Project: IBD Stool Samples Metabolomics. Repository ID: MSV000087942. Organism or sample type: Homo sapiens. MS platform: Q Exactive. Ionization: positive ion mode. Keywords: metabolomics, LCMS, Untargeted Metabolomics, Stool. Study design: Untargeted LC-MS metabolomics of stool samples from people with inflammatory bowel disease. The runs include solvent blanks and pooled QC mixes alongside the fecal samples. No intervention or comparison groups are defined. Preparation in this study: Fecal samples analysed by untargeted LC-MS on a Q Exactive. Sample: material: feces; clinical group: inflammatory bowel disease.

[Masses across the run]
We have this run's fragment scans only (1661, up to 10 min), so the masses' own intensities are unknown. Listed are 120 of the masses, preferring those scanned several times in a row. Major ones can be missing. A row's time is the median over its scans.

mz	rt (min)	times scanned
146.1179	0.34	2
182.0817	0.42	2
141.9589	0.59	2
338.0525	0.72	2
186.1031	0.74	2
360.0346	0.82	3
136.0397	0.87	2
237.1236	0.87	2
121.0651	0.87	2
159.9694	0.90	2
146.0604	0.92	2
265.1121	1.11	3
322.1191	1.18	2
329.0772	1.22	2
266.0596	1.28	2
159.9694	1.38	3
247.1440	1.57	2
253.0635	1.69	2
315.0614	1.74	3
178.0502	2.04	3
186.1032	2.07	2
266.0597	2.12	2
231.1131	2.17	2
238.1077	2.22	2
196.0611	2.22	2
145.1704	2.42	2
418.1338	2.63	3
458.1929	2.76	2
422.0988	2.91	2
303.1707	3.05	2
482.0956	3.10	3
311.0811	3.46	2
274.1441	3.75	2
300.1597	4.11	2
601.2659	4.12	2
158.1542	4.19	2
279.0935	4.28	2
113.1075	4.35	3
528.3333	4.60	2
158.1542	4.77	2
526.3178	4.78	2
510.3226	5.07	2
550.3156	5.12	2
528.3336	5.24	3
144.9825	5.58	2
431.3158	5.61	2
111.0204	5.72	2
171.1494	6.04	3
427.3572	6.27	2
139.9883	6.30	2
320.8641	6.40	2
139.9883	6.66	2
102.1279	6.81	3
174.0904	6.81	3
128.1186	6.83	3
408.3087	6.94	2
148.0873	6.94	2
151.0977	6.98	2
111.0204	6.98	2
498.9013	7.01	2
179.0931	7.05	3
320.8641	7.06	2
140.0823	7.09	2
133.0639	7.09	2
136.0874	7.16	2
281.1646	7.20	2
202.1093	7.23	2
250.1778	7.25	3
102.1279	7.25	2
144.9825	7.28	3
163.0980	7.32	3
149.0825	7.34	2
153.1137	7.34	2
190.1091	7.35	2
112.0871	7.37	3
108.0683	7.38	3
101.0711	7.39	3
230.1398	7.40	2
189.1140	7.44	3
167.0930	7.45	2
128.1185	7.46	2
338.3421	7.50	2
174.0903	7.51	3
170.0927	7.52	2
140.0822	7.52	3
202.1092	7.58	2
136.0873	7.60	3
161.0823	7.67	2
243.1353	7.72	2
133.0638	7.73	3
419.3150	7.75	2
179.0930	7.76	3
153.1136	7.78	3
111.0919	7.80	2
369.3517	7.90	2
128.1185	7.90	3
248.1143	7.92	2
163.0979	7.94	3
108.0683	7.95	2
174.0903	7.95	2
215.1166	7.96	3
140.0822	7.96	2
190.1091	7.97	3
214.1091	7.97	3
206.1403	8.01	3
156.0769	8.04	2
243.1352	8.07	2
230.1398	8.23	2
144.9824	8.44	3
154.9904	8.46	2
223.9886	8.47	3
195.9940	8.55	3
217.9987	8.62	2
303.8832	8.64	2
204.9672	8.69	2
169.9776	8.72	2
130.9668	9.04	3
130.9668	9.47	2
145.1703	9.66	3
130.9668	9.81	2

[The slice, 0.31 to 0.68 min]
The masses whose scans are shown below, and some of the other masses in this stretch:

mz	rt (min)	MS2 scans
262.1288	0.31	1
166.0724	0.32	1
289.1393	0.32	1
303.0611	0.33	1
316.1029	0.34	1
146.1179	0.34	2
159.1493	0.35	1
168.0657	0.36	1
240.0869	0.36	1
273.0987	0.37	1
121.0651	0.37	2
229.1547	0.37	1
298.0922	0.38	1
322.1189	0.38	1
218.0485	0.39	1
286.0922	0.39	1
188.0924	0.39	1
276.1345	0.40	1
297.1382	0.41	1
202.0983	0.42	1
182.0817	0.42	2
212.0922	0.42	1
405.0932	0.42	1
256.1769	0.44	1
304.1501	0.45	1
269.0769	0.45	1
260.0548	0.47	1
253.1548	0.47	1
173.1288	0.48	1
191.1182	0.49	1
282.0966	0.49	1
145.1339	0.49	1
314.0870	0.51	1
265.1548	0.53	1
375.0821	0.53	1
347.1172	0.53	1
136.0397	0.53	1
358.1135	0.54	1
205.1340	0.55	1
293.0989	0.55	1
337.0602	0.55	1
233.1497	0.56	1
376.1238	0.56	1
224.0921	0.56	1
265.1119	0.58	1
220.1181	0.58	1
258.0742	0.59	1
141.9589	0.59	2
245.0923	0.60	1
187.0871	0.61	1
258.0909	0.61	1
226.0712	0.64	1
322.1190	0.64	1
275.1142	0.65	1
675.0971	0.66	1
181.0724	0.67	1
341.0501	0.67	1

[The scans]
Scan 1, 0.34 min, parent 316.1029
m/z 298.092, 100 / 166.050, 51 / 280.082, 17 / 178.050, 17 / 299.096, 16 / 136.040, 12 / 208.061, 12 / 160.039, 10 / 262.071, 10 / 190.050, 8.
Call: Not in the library, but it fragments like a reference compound (O=C(O)c1ccc(O)c(NCC(O)C(O)C(O)CO)c1) offset by +27.9949 = +CO. That gives C13H17NO8 ([M+H]+). The link is tentative.
Peak formulas, by exact mass: 136.040 = C7H6NO2+; 166.050 = C8H8NO3+; 178.050 = C9H8NO3+; 190.050 = C10H8NO3+; 208.061 = C10H10NO4+; 262.071 = C13H12NO5+ (3 H2O lost); 280.082 = C13H14NO6+ (2 H2O lost); 298.092 = C13H16NO7+ (H2O lost)

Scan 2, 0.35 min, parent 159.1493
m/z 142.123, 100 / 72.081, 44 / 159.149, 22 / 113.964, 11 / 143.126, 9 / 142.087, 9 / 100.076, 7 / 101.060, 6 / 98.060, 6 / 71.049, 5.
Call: C8H19N2O+; most likely C8H18N2O as [M+H]+. No structure assigned. Estimated probability 0.97. Class: Carboximidic acids and derivatives.
Peak formulas, by exact mass: 71.049 = C4H7O+ (C4H12N2 lost); 72.081 = C4H10N+ (C4H9NO lost); 100.076 = C5H10NO+ (C3H9N lost); 142.123 = C8H16NO+ (NH3 lost); 159.149 = C8H19N2O+ (precursor)
Structure candidates for C8H18N2O [M+H]+, most likely first: CCC=C(O)NCCCCN (in silico): 0.12; other: 0.88

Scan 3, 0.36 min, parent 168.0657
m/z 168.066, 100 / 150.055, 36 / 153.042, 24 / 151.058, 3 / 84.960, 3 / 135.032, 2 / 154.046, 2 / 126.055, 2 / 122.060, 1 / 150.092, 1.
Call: C8H10NO3+; most likely C8H9NO3 as [M+H]+. No structure assigned. Estimated probability 0.85.
Peak formulas, by exact mass: 122.060 = C7H8NO+ (CH2O2 lost); 126.055 = C6H8NO2+ (C2H2O lost); 150.055 = C8H8NO2+ (H2O lost); 153.042 = C7H7NO3+•; 168.066 = C8H10NO3+ (precursor)
Structure candidates for C8H9NO3 [M+H]+, most likely first: 4-hydroxy-3-(methylamino)benzoic acid, CNc1cc(C(=O)O)ccc1O: 0.15; other: 0.85

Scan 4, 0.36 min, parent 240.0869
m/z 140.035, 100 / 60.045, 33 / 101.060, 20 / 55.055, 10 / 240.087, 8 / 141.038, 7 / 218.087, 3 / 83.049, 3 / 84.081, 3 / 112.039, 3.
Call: C11H14NO5+; most likely C11H13NO5 as [M+H]+. No structure assigned. Estimated probability 0.82.
Peak formulas, by exact mass: 55.055 = C4H7+; 60.045 = C2H6NO+; 101.060 = C5H9O2+; 140.035 = C6H6NO3+; 240.087 = C11H14NO5+ (precursor)

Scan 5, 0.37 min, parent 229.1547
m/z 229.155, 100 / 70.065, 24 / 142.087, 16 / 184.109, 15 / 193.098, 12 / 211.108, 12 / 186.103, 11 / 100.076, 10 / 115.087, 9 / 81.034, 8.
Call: Tentative composition C11H21N2O3+. Estimated probability 0.57.
Peak formulas, by exact mass: 70.065 = C4H8N+; 81.034 = C5H5O+; 100.076 = C5H10NO+; 115.087 = C5H11N2O+; 142.087 = C7H12NO2+ (C4H9NO lost); 229.155 = C11H21N2O3+ (precursor)

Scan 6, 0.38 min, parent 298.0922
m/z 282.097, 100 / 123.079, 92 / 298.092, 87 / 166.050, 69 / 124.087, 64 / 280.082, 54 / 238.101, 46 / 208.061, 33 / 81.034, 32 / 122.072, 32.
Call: Elutes with scan 1, and the two masses fit one molecule, C13H17NO8, as [M+H]+ there and [M+H-H2O]+ here. So this ion is probably C13H16NO7+.

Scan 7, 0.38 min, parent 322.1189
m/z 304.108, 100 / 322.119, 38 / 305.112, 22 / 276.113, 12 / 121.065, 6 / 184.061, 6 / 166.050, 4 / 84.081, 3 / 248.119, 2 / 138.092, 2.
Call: C18H16N3O3+; most likely C18H15N3O3 as [M+H]+. No structure assigned. Estimated probability 0.89.
Peak formulas, by exact mass: 121.065 = C8H9O+; 276.113 = C17H14N3O+ (CH2O2 lost); 304.108 = C18H14N3O2+ (H2O lost); 322.119 = C18H16N3O3+ (precursor)

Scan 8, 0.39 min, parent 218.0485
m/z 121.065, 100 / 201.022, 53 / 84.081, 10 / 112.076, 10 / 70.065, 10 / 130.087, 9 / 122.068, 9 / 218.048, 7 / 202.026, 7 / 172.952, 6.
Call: [M+H]+ of C8H11NO4S; best candidate, uncertain: Tyramine O-sulfate, NCCc1ccc(OS(=O)(=O)O)cc1. Estimated probability 0.62. Class: Organic sulfuric acids and derivatives.
Peak formulas, by exact mass: 70.065 = C4H8N+; 84.081 = C5H10N+; 112.076 = C6H10NO+; 121.065 = C8H9O+ (H3NO3S lost); 130.087 = C6H12NO2+ (C2O2S lost); 201.022 = C8H9O4S+ (NH3 lost); 218.048 = C8H12NO4S+ (precursor)
Structure candidates for C8H11NO4S [M+H]+, most likely first: Tyramine O-sulfate, NCCc1ccc(OS(=O)(=O)O)cc1: 0.62; other: 0.38

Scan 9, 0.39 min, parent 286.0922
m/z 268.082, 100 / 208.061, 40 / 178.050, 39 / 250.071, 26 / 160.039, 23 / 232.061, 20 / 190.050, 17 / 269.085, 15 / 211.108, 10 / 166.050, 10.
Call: C12H16NO7+; most likely C12H15NO7 as [M+H]+. No structure assigned. Estimated probability 0.98.
Peak formulas, by exact mass: 160.039 = C9H6NO2+; 166.050 = C8H8NO3+; 178.050 = C9H8NO3+; 190.050 = C10H8NO3+; 208.061 = C10H10NO4+ (C2H6O3 lost); 232.061 = C12H10NO4+ (3 H2O lost); 250.071 = C12H12NO5+ (2 H2O lost); 268.082 = C12H14NO6+ (H2O lost)

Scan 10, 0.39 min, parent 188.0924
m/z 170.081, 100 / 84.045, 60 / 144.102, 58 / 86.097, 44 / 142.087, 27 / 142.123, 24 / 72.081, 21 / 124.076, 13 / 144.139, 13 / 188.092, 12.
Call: The ion is C8H14NO4+. Estimated probability 0.98. Class: Carboxylic acids and derivatives.
Peak formulas, by exact mass: 72.081 = C4H10N+; 84.045 = C4H6NO+; 86.097 = C5H12N+; 124.076 = C7H10NO+ (CH2O2 + H2O lost); 142.087 = C7H12NO2+ (CH2O2 lost); 144.102 = C7H14NO2+ (CO2 lost); 170.081 = C8H12NO3+ (H2O lost); 188.092 = C8H14NO4+ (precursor)

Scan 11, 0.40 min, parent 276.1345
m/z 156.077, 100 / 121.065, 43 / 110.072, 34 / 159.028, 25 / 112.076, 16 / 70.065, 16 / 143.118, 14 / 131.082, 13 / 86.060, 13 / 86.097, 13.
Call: Tentative composition C14H18N3O3+. This spectrum alone may not be enough to confirm it. Estimated probability 0.68.
Peak formulas, by exact mass: 70.065 = C4H8N+; 86.060 = C4H8NO+; 86.097 = C5H12N+; 110.072 = C5H8N3+; 112.076 = C6H10NO+; 121.065 = C8H9O+; 131.082 = C5H11N2O2+; 156.077 = C6H10N3O2+
Structure candidates for C14H17N3O3 [M+H]+, most likely first: Alanyl-tryptophan, CC(N)C(=O)NC(Cc1c[nH]c2ccccc12)C(=O)O: 0.44; other: 0.56

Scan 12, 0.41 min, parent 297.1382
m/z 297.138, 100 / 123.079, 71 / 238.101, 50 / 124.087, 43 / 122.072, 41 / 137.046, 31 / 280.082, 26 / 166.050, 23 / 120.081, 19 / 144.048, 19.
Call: Tentative composition C13H21N4O2S+. Estimated probability 0.53.
Peak formulas, by exact mass: 120.081 = C8H10N+; 122.072 = C6H8N3+; 123.079 = C6H9N3+•; 124.087 = C6H10N3+; 137.046 = C5H5N4O+; 144.048 = C6H10NOS+; 238.101 = C11H16N3OS+ (C2H5NO lost); 297.138 = C13H21N4O2S+ (precursor)

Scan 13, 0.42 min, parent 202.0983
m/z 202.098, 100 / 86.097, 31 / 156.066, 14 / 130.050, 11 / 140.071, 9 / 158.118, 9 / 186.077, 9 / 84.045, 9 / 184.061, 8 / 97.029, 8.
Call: By mass alone: 86.097 C5H12N+, 84.045 C4H6NO+. Possible markers: 86.097 (leucine or isoleucine immonium), 84.045 (glutamate or glutamine fragment).

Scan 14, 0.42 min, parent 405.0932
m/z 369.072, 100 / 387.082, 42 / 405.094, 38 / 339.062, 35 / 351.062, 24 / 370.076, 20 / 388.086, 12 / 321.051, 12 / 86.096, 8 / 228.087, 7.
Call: Level 4: C18H16N2O9 | [M+H]+.
Peak formulas, by exact mass: 321.051 = C17H9N2O5+; 339.062 = C17H11N2O6+; 351.062 = C18H11N2O6+ (3 H2O lost); 369.072 = C18H13N2O7+ (2 H2O lost); 387.082 = C18H15N2O8+ (H2O lost); 405.094 = C18H17N2O9+ (precursor)

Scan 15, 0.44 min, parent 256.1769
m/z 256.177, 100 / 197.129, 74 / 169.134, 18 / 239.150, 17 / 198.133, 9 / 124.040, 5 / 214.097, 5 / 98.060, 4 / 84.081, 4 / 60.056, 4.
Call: C11H22N5O2+; most likely C11H21N5O2 as [M+H]+. No structure assigned. Estimated probability 0.96. Class: Carboxylic acids and derivatives.
Peak formulas, by exact mass: 84.081 = C5H10N+; 98.060 = C5H8NO+; 124.040 = C6H6NO2+; 169.134 = C9H17N2O+ (C2H5N3O lost); 197.129 = C10H17N2O2+ (CH5N3 lost); 239.150 = C11H19N4O2+ (NH3 lost); 256.177 = C11H22N5O2+ (precursor)
Structure candidates for C11H21N5O2 [M+H]+, most likely first: CC(C)C1NC(=O)C(CCCNC(=N)N)NC1=O (in silico): 0.18; other: 0.82

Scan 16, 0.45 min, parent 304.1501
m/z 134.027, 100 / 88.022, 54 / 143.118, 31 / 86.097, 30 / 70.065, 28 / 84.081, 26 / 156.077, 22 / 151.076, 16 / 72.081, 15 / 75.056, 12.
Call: C12H22N3O6+; most likely C12H21N3O6 as [M+H]+. No structure assigned. A better scan would help confirm this. Estimated probability 0.76.
Peak formulas, by exact mass: 70.065 = C4H8N+; 72.081 = C4H10N+; 75.056 = C2H7N2O+; 84.081 = C5H10N+; 86.097 = C5H12N+; 143.118 = C7H15N2O+; 151.076 = C9H11O2+; 156.077 = C6H10N3O2+
Structure candidates for C12H21N3O6 [M+H]+, most likely first: Gly-Ile-Asp, CCC(C)C(NC(=O)CN)C(=O)NC(CC(=O)O)C(=O)O: 0.07; Gly-Leu-Asp, CC(C)CC(NC(=O)CN)C(=O)NC(CC(=O)O)C(=O)O: 0.03; other: 0.90

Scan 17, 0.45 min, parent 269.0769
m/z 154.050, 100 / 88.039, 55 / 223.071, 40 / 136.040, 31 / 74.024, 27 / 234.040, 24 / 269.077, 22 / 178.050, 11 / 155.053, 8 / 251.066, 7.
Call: C11H13N2O6+; most likely C11H12N2O6 as [M+H]+. No structure assigned. Estimated probability 1.00. Class: Carboxylic acids and derivatives.
Peak formulas, by exact mass: 74.024 = C2H4NO2+; 88.039 = C3H6NO2+; 136.040 = C7H6NO2+; 154.050 = C7H8NO3+; 178.050 = C9H8NO3+ (C2H5NO3 lost); 223.071 = C10H11N2O4+ (CH2O2 lost); 234.040 = C11H8NO5+ (H2O + NH3 lost); 251.066 = C11H11N2O5+ (H2O lost); 269.077 = C11H13N2O6+ (precursor)
Structure candidates for C11H12N2O6 [M+H]+, most likely first: 3-[(2-amino-3-carboxypropanoyl)amino]-4-hydroxybenzoic acid, NC(CC(=O)O)C(=O)Nc1cc(C(=O)O)ccc1O: 0.08; NC(CC(=O)O)C(=O)Nc1ccc(O)c(C(=O)O)c1: 0.04; NC(CC(=O)Nc1ccc(O)c(C(=O)O)c1)C(=O)O (in silico): 0.03; other: 0.85

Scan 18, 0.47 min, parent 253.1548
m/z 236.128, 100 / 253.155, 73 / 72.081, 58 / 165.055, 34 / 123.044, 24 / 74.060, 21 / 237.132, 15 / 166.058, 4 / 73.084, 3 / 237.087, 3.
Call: Likely N-(4-aminobutyl)-3-(3,4-dihydroxyphenyl)propanimidic acid, NCCCCNC(=O)CCc1ccc(O)c(O)c1 (C13H20N2O3, [M+H]+). Estimated probability 0.75. Class: Phenols.
Peak formulas, by exact mass: 72.081 = C4H10N+; 74.060 = C3H8NO+; 123.044 = C7H7O2+; 165.055 = C9H9O3+ (C4H12N2 lost); 236.128 = C13H18NO3+ (NH3 lost); 253.155 = C13H21N2O3+ (precursor)
Structure candidates for C13H20N2O3 [M+H]+, most likely first: N-(4-aminobutyl)-3-(3,4-dihydroxyphenyl)propanimidic acid, NCCCCNC(=O)CCc1ccc(O)c(O)c1: 0.75; other: 0.25

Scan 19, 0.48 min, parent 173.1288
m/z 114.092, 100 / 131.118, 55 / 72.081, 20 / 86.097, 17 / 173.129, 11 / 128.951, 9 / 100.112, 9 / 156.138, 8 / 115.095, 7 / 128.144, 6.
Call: [M+H]+ of N-(4-acetamidobutyl)acetamide (C8H16N2O2); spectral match. C(C)(=O)NCCCCNC(C)=O. Class: Carboxylic acids and derivatives.
Peak formulas, by exact mass: 72.081 = C4H10N+; 86.097 = C5H12N+ (C3H5NO2 lost); 114.092 = C6H12NO+ (C2H5NO lost); 131.118 = C6H15N2O+ (C2H2O lost); 173.129 = C8H17N2O2+ (precursor)

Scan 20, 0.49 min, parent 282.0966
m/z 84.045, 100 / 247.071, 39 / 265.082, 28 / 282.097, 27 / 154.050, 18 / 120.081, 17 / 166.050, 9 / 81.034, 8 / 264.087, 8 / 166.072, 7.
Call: Likely metal adduct ion. Estimated probability 0.56.

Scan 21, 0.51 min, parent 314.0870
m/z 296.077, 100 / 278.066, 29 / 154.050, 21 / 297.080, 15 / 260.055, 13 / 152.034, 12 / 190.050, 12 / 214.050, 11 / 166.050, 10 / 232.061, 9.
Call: The ion is C13H16NO8+. Estimated probability 1.00. Class: Benzene and substituted derivatives.
Peak formulas, by exact mass: 152.034 = C7H6NO3+; 154.050 = C7H8NO3+; 166.050 = C8H8NO3+; 190.050 = C10H8NO3+; 214.050 = C12H8NO3+; 232.061 = C12H10NO4+; 260.055 = C13H10NO5+ (3 H2O lost); 278.066 = C13H12NO6+ (2 H2O lost); 296.077 = C13H14NO7+ (H2O lost)

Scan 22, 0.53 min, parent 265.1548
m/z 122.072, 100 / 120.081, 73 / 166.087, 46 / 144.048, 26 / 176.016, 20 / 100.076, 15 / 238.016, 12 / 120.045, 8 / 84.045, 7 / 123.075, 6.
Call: The ion is C14H21N2O3+. A better scan would help confirm this.

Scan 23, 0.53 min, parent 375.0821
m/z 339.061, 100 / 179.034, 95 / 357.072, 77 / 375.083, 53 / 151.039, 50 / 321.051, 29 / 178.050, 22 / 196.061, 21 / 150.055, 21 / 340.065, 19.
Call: C17H15N2O8+; most likely C17H14N2O8 as [M+H]+. No structure assigned. A better scan would help confirm this. Estimated probability 0.84.
Peak formulas, by exact mass: 150.055 = C8H8NO2+; 151.039 = C8H7O3+; 178.050 = C9H8NO3+; 179.034 = C9H7O4+; 196.061 = C9H10NO4+; 321.051 = C17H9N2O5+ (3 H2O lost); 339.061 = C17H11N2O6+ (2 H2O lost); 357.072 = C17H13N2O7+ (H2O lost); 375.083 = C17H15N2O8+ (precursor)
Structure candidates for C17H14N2O8 [M+H]+, most likely first: Nc1c(C(=O)O)cc(Cc2cc(C(=O)O)c(N)c(C(=O)O)c2)cc1C(=O)O: 0.32; Nc1cc(C(=O)O)c(Cc2cc(C(=O)O)c(N)cc2C(=O)O)cc1C(=O)O: 0.10; other: 0.58

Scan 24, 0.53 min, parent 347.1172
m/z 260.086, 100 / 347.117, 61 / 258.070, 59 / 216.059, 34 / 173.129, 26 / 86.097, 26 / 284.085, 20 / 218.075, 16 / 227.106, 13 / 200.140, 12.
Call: Tentative formulas, best first: C16H19N4O3S+ 0.26. Mass differences fit C5H7NO3 to 218.075. By mass alone: 86.097 C5H12N+. Possible markers: 86.097 (leucine or isoleucine immonium).

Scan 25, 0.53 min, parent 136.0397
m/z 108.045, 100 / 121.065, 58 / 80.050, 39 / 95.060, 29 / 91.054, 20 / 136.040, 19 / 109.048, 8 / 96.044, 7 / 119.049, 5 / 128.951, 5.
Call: Tentative composition C7H6NO2+. Estimated probability 0.54.
Peak formulas, by exact mass: 80.050 = C5H6N+ (C2O2 lost); 108.045 = C6H6NO+ (CO lost); 136.040 = C7H6NO2+ (precursor)
Structure candidates for C7H7NO3 [M+H-H2O]+, most likely first: 5-Aminosalicylic acid, Nc1ccc(O)c(C(=O)O)c1: 0.20; other: 0.80

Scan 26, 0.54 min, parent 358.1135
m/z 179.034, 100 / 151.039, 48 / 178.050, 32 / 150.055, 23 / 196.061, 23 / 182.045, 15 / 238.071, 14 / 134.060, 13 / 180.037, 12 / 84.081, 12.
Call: The ion is C15H20NO9+. Estimated probability 0.96.
Peak formulas, by exact mass: 84.081 = C5H10N+; 134.060 = C8H8NO+; 150.055 = C8H8NO2+; 151.039 = C8H7O3+; 178.050 = C9H8NO3+; 179.034 = C9H7O4+; 182.045 = C8H8NO4+; 196.061 = C9H10NO4+; 238.071 = C11H12NO5+

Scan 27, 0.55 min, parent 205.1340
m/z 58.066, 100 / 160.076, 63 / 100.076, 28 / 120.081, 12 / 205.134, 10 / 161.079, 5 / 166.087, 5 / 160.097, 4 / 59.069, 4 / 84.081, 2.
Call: [M+H]+ of C12H16N2O; a weak lead is Bufotenine, CN(C)CCc1c[nH]c2ccc(O)cc12 or something close to it. Estimated probability 0.64. Class: Indoles and derivatives.
Peak formulas, by exact mass: 58.066 = C3H8N+; 100.076 = C5H10NO+; 120.081 = C8H10N+ (C4H7NO lost); 160.076 = C10H10NO+ (C2H7N lost); 205.134 = C12H17N2O+ (precursor)
Structure candidates for C12H16N2O [M+H]+, most likely first: Bufotenine, CN(C)CCc1c[nH]c2ccc(O)cc12: 0.17; 2-[2-(dimethylamino)ethyl]-1H-indol-4-ol, CN(C)CCc1cc2c(O)cccc2[nH]1: 0.04; Psilocin, CN(C)CCc1c[nH]c2cccc(O)c12: 0.04; other: 0.75

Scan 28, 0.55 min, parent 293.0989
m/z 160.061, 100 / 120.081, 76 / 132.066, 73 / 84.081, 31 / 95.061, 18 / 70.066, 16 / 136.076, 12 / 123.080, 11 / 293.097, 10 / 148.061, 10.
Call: [M+H]+ of C10H16N2O8; best candidate, uncertain: EDTA, O=C(O)CN(CCN(CC(=O)O)CC(=O)O)CC(=O)O. Estimated probability 0.56. Class: Carboxylic acids and derivatives.
Peak formulas, by exact mass: 70.066 = C4H8N+; 84.081 = C5H10N+; 95.061 = C5H7N2+; 120.081 = C8H10N+; 132.066 = C5H10NO3+; 136.076 = C8H10NO+; 148.061 = C5H10NO4+; 160.061 = C6H10NO4+; 293.097 = C10H17N2O8+ (precursor)
Structure candidates for C10H16N2O8 [M+H]+, most likely first: EDTA, O=C(O)CN(CCN(CC(=O)O)CC(=O)O)CC(=O)O: 0.56; O=COCN(CCN(CC(=O)O)CC(=O)O)COC=O: 0.08; other: 0.36

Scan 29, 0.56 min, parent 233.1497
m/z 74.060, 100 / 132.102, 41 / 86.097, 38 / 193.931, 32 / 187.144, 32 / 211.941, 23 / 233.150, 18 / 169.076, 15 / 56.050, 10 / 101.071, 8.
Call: C10H21N2O4+; most likely C10H20N2O4 as [M+H]+. No structure assigned. Estimated probability 0.96. Class: Carboxylic acids and derivatives.
Peak formulas, by exact mass: 56.050 = C3H6N+; 74.060 = C3H8NO+; 86.097 = C5H12N+; 101.071 = C4H9N2O+; 132.102 = C6H14NO2+; 187.144 = C9H19N2O2+ (CH2O2 lost); 233.150 = C10H21N2O4+ (precursor)

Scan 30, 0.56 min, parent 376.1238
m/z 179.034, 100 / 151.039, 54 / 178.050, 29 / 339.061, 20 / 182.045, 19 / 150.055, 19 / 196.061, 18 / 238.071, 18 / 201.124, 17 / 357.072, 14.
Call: The ion is C15H22NO10+. Estimated probability 1.00.
Peak formulas, by exact mass: 150.055 = C8H8NO2+; 151.039 = C8H7O3+; 178.050 = C9H8NO3+; 179.034 = C9H7O4+; 182.045 = C8H8NO4+; 196.061 = C9H10NO4+; 238.071 = C11H12NO5+

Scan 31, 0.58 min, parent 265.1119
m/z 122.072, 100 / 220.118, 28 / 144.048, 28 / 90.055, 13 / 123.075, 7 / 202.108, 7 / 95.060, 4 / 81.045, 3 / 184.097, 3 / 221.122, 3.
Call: The ion is C12H17N4OS+. Estimated probability 1.00. Class: Diazines.
Peak formulas, by exact mass: 122.072 = C6H8N3+; 144.048 = C6H10NOS+

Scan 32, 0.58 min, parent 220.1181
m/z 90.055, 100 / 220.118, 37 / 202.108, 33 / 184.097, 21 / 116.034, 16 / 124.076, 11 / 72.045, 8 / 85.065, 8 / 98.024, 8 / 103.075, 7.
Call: Level 2: pantothenic acid | C9H17NO5 | [M+H]+ | CC(C)(CO)C(O)C(=O)NCCC(=O)O. (Organooxygen compounds).
Peak formulas, by exact mass: 72.045 = C3H6NO+; 85.065 = C5H9O+; 90.055 = C3H8NO2+; 98.024 = C4H4NO2+; 103.075 = C5H11O2+; 116.034 = C4H6NO3+; 124.076 = C7H10NO+; 184.097 = C9H14NO3+ (2 H2O lost); 202.108 = C9H16NO4+ (H2O lost); 220.118 = C9H18NO5+ (precursor)

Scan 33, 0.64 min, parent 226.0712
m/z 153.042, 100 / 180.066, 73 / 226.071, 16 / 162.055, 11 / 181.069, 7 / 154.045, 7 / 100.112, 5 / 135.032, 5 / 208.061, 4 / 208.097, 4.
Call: C10H12NO5+; most likely C10H11NO5 as [M+H]+. No structure assigned. Estimated probability 1.00. Class: Carboxylic acids and derivatives.
Peak formulas, by exact mass: 153.042 = C7H7NO3+•; 162.055 = C9H8NO2+ (CH2O2 + H2O lost); 180.066 = C9H10NO3+ (CH2O2 lost); 208.061 = C10H10NO4+ (H2O lost); 226.071 = C10H12NO5+ (precursor)

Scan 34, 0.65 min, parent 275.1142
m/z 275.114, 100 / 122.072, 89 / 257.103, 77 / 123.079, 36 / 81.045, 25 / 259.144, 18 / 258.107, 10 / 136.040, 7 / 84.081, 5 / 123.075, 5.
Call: C13H15N4O3+; most likely C13H14N4O3 as [M+H]+. No structure assigned. Estimated probability 0.79. Class: Benzene and substituted derivatives.
Peak formulas, by exact mass: 81.045 = C4H5N2+; 84.081 = C5H10N+; 122.072 = C6H8N3+; 123.079 = C6H9N3+•; 136.040 = C7H6NO2+; 257.103 = C13H13N4O2+ (H2O lost); 275.114 = C13H15N4O3+ (precursor)
Structure candidates for C13H14N4O3 [M+H]+, most likely first: Cc1ncc(CNc2cc(C(=O)O)ccc2O)c(N)n1 (in silico): 0.10; other: 0.90

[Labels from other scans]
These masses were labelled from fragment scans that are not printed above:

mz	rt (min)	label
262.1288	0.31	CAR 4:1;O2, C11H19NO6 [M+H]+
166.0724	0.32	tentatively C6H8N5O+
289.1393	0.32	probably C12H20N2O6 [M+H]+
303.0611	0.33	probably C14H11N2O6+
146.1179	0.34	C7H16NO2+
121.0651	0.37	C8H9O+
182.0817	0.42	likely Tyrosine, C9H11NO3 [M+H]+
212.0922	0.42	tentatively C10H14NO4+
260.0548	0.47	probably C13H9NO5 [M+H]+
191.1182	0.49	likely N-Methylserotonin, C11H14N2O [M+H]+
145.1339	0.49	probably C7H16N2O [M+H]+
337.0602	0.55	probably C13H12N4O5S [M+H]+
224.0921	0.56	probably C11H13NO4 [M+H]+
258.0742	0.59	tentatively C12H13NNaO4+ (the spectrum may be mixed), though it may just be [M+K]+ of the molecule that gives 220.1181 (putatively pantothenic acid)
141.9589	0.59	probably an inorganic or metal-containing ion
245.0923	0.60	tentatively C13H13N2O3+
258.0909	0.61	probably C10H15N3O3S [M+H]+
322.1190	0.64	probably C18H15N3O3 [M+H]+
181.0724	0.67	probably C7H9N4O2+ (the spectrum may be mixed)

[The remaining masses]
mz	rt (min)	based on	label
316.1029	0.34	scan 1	probably C13H17NO8 [M+H]+
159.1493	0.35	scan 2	probably C8H18N2O [M+H]+
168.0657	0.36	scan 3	probably C8H9NO3 [M+H]+
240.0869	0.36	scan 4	probably C11H13NO5 [M+H]+
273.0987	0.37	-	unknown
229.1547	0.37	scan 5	tentatively C11H21N2O3+
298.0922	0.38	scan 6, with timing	probably [M+H-H2O]+ of the molecule that gives 316.1029 (C13H17NO8)
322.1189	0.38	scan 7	probably C18H15N3O3 [M+H]+
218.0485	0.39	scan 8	tentatively Tyramine O-sulfate, C8H11NO4S [M+H]+
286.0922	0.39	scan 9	probably C12H15NO7 [M+H]+
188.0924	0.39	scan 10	C8H14NO4+
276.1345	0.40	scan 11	tentatively C14H18N3O3+
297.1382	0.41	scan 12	tentatively C13H21N4O2S+
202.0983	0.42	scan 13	unknown
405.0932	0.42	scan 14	probably C18H16N2O9 [M+H]+
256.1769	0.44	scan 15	probably C11H21N5O2 [M+H]+
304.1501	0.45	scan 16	probably C12H21N3O6 [M+H]+
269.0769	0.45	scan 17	probably C11H12N2O6 [M+H]+
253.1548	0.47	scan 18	likely N-(4-aminobutyl)-3-(3,4-dihydroxyphenyl)propanimidic acid, C13H20N2O3 [M+H]+
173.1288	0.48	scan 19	putatively N-(4-acetamidobutyl)acetamide, C8H16N2O2 [M+H]+
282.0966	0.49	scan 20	probably a metal adduct ion
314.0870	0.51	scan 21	C13H16NO8+
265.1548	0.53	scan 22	probably C14H21N2O3+
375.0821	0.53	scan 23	probably C17H14N2O8 [M+H]+
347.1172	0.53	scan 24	unknown
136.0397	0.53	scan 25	tentatively C7H6NO2+
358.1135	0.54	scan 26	C15H20NO9+
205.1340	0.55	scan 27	tentatively Bufotenine or an isomer, C12H16N2O [M+H]+
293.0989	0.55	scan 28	tentatively EDTA, C10H16N2O8 [M+H]+, usually a lab contaminant
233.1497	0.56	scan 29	probably C10H20N2O4 [M+H]+
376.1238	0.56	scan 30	C15H22NO10+
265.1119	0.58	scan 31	C12H17N4OS+
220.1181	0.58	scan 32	putatively pantothenic acid, C9H17NO5 [M+H]+
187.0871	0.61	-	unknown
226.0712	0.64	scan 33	probably C10H11NO5 [M+H]+
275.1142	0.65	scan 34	probably C13H14N4O3 [M+H]+
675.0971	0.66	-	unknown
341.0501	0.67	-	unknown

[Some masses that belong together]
- At 0.34 min, 2 masses probably come from one molecule, C13H17NO8: 316.1029 [M+H]+ and 298.0922 [M+H-H2O]+.